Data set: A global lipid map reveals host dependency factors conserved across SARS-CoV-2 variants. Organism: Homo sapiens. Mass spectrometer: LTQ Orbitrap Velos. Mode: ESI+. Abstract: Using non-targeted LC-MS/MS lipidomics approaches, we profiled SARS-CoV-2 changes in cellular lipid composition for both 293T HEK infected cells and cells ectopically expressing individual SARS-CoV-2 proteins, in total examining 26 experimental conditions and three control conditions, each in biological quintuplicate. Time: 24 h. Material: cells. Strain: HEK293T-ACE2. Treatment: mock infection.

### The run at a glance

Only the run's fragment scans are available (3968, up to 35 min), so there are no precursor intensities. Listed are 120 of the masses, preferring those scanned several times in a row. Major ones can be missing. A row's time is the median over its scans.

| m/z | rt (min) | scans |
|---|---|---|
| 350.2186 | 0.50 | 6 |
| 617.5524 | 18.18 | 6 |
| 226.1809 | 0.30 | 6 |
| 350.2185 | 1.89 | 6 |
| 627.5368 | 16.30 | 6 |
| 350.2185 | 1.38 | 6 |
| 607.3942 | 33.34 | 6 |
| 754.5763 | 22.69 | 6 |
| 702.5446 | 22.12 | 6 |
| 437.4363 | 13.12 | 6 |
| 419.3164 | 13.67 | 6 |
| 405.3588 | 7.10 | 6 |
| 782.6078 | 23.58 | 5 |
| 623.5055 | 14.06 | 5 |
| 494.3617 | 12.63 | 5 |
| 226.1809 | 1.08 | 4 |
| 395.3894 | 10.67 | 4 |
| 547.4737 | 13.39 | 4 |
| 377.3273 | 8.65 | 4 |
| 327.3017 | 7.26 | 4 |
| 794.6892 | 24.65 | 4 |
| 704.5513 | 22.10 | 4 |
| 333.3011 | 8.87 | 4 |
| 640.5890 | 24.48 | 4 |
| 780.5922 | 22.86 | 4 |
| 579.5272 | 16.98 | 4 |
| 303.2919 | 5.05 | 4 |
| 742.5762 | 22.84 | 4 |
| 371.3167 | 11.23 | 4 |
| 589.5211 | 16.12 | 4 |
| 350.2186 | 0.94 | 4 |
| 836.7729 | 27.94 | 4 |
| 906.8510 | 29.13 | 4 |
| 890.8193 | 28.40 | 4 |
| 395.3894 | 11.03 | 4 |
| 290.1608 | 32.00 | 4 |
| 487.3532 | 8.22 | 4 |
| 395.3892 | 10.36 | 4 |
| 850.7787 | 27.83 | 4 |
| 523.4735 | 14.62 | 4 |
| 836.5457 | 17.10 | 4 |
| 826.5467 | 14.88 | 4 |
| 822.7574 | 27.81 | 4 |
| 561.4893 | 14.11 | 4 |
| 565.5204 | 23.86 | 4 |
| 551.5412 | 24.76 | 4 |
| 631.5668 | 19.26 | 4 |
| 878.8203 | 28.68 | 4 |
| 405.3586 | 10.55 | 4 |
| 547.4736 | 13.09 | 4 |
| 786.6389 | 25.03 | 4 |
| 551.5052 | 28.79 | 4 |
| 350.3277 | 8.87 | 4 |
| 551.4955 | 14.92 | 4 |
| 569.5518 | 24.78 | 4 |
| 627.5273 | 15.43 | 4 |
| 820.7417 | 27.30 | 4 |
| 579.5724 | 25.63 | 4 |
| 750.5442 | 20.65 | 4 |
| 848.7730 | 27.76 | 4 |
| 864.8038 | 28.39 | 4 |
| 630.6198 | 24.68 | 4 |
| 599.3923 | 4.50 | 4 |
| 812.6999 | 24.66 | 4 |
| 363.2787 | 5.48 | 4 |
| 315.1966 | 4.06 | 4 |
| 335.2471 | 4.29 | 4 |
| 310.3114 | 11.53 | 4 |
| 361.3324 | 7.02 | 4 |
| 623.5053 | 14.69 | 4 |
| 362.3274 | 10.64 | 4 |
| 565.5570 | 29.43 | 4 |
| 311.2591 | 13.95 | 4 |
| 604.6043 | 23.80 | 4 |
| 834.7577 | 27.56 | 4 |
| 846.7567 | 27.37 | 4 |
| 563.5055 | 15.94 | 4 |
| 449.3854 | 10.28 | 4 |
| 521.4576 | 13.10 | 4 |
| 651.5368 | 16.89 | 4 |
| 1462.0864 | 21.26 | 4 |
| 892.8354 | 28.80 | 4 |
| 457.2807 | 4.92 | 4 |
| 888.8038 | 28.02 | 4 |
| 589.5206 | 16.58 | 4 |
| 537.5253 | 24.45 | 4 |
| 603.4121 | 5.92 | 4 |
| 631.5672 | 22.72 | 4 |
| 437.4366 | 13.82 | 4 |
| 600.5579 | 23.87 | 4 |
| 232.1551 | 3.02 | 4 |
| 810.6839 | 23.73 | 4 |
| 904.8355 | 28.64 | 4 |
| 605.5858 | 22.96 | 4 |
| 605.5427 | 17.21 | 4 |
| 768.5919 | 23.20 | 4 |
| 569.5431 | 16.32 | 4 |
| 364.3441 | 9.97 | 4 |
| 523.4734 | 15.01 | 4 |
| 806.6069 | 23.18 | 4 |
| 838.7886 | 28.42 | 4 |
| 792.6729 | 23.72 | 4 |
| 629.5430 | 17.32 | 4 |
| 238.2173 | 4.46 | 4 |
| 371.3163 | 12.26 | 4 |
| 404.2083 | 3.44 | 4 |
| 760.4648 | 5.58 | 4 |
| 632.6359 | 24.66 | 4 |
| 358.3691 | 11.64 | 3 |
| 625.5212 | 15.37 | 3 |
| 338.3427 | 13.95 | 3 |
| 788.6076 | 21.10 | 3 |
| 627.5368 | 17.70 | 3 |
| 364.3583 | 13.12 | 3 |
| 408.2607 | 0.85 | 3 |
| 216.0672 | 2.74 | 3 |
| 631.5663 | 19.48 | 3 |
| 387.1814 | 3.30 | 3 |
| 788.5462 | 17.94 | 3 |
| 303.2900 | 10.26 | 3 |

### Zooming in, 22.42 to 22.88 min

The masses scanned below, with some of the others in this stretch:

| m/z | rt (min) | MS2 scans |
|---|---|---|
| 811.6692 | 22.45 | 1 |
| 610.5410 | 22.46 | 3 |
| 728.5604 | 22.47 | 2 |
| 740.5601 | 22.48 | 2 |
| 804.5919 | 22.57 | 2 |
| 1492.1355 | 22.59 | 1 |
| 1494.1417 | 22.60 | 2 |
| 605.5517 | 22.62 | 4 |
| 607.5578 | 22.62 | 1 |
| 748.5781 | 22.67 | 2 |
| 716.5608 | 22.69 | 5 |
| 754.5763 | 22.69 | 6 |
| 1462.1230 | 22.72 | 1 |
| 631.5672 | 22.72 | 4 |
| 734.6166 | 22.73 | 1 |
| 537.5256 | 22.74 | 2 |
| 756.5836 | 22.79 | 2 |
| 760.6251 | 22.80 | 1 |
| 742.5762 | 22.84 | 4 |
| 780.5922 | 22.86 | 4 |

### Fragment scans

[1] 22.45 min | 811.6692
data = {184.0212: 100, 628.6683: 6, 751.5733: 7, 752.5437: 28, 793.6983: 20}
Tentative composition C47H92N2O6P+. This scan alone may not settle the call. Much of the strong signal is not assigned to this ion.

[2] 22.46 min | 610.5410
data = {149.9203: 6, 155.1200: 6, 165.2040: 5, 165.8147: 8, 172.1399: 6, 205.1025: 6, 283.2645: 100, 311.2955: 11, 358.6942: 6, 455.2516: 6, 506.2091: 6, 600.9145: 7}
Tentative composition C37H72NO5+. Estimated probability 0.71.
Assigned peaks: 283.2645 C18H35O2+ | 311.2955 C20H39O2+

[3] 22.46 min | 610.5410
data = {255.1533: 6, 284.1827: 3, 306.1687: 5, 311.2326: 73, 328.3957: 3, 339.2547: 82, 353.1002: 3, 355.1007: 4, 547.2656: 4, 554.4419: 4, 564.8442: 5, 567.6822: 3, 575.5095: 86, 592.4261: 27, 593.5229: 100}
Tentative composition C37H72NO5+.

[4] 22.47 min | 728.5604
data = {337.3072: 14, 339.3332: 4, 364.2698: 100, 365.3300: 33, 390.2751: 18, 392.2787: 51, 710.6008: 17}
Tentative composition C41H79NO7P+.

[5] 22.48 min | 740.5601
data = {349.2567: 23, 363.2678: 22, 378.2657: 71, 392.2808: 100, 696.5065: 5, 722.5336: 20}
The ion is C42H79NO7P+. Estimated probability 0.97. Likely class: Glycerophospholipids. This scan alone may not settle the call.
Assigned peaks: 363.2678 C19H40O4P+ | 378.2657 C22H36NO4+ | 392.2808 C23H38NO4+

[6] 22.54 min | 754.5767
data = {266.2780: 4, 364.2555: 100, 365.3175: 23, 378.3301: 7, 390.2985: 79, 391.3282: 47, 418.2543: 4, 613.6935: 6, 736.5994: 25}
Tentative composition C43H81NO7P+.

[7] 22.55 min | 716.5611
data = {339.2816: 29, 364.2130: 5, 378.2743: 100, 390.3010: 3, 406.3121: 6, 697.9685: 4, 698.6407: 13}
Tentative composition C40H79NO7P+. This scan alone may not settle the call.

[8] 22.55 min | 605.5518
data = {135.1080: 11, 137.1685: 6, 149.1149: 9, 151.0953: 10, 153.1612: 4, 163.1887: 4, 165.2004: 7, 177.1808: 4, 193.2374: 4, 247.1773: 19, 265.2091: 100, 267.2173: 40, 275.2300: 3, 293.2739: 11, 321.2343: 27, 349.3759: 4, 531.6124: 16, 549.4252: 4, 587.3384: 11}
The ion is C39H73O4+. This scan alone may not settle the call. Much of the strong signal is not assigned to this ion.

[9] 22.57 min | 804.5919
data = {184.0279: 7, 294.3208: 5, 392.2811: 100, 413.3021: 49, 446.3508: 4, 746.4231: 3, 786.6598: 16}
The ion is C47H83NO7P+. Estimated probability 0.96. Likely class: Glycerophospholipids. This scan alone may not settle the call.
Assigned peaks: 392.2811 C23H38NO4+

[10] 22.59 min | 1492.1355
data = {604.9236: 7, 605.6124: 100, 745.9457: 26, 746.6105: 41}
Tentative composition C82H161N2O16P2+. This ion alone may not settle the call. Much of the strong signal is not assigned to this ion.

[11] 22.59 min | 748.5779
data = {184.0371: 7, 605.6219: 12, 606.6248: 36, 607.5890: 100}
Tentative composition C41H81NO8P+. The selected precursor is its M+2 isotope peak.

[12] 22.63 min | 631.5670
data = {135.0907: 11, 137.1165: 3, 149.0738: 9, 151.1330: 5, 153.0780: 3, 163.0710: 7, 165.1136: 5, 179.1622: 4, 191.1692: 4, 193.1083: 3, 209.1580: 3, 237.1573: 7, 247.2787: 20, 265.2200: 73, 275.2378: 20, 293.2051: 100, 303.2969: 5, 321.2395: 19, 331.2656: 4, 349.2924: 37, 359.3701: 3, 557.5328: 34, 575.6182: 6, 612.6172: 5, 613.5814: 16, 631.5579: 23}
The ion is C41H75O4+. This scan alone may not settle the call. Much of the strong signal is not assigned to this ion.

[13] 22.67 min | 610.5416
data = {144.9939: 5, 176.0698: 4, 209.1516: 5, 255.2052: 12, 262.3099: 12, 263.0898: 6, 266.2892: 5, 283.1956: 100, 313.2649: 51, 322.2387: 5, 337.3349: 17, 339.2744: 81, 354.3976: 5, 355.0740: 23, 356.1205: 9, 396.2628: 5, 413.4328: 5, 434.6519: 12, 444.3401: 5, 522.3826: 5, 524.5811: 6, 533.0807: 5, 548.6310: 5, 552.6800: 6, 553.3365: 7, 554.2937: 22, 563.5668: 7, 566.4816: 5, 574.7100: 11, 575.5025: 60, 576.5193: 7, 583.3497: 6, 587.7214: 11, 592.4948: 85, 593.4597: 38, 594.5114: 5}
Tentative composition C37H72NO5+.

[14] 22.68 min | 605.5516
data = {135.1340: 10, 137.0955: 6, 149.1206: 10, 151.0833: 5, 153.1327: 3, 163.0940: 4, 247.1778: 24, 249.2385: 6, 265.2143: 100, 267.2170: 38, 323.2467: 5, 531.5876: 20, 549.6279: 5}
The ion is C39H73O4+. This scan alone may not settle the call.

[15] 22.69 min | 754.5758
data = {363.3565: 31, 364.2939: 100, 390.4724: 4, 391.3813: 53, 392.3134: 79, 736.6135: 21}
Tentative composition C43H81NO7P+. This scan alone may not settle the call.

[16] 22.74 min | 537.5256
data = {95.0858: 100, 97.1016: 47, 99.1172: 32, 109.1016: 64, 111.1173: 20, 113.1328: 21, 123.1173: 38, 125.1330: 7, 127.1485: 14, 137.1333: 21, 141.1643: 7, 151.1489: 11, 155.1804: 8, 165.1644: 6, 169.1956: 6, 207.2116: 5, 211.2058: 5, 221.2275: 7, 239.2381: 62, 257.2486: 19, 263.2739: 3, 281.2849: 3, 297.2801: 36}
Formula candidates: C35H69O3+ 0.89. The first would be C35H68O3 as [M+H]+. If C35H69O3+: fragment formulas: 297.2801 C19H37O2+, 257.2486 C16H33O2+, 239.2381 C16H31O+, 221.2275 C16H29+, 211.2058 C14H27O+, 207.2116 C15H27+, 169.1956 C12H25+, 165.1644 C12H21+, 155.1804 C11H23+, 151.1489 C11H19+, 141.1643 C10H21+, 137.1333 C10H17+, 127.1485 C9H19+, 125.1330 C9H17+, 123.1173 C9H15+, 113.1328 C8H17+, 111.1173 C8H15+, 109.1016 C8H13+, 99.1172 C7H15+, 97.1016 C7H13+, 95.0858 C7H11+.

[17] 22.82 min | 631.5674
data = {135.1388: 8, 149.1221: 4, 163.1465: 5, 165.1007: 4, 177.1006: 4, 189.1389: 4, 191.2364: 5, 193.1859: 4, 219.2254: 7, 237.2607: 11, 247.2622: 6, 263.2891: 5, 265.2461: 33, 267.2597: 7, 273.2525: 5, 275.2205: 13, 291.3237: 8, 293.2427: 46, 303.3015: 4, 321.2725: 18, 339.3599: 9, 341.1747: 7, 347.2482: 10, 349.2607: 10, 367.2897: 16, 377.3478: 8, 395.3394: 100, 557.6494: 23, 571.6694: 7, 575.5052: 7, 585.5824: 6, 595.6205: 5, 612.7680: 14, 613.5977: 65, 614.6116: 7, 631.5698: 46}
The ion is C41H75O4+. This scan alone may not settle the call. Much of the strong signal is not assigned to this ion.

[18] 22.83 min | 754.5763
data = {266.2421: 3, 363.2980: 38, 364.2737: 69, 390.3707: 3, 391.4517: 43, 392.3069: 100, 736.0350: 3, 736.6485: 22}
Tentative composition C43H81NO7P+. Estimated probability 0.79.

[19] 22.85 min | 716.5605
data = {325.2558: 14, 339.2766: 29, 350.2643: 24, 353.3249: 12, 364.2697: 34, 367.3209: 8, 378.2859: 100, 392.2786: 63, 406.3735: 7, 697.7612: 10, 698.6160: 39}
Tentative composition C40H79NO7P+.

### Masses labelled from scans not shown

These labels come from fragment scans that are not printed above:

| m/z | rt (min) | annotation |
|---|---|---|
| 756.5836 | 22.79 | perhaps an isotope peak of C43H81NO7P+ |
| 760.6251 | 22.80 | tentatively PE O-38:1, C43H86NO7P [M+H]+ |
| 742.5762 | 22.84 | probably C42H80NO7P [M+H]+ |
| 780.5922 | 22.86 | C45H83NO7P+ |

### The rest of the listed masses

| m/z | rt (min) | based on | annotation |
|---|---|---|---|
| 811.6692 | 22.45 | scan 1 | tentatively C47H92N2O6P+ (the spectrum may be mixed) |
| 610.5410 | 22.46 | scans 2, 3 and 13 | tentatively C37H72NO5+ |
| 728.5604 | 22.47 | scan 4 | tentatively C41H79NO7P+ |
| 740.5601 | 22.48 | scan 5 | probably C42H79NO7P+ |
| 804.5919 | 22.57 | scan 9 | probably C47H83NO7P+ |
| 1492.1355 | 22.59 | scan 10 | tentatively C82H161N2O16P2+ (the spectrum may be mixed) |
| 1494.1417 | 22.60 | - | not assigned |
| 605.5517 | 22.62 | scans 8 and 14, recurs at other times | probably C39H73O4+ (the spectrum may be mixed) (perhaps background, or a peak's tail) |
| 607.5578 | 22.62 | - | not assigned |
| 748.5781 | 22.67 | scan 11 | perhaps an isotope peak of C41H81NO8P+ |
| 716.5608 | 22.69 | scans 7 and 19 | tentatively C40H79NO7P+ |
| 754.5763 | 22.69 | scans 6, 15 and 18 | tentatively C43H81NO7P+ |
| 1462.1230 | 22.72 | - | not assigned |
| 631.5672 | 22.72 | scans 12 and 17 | probably C41H75O4+ (the spectrum may be mixed) |
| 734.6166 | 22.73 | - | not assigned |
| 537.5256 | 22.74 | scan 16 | not assigned |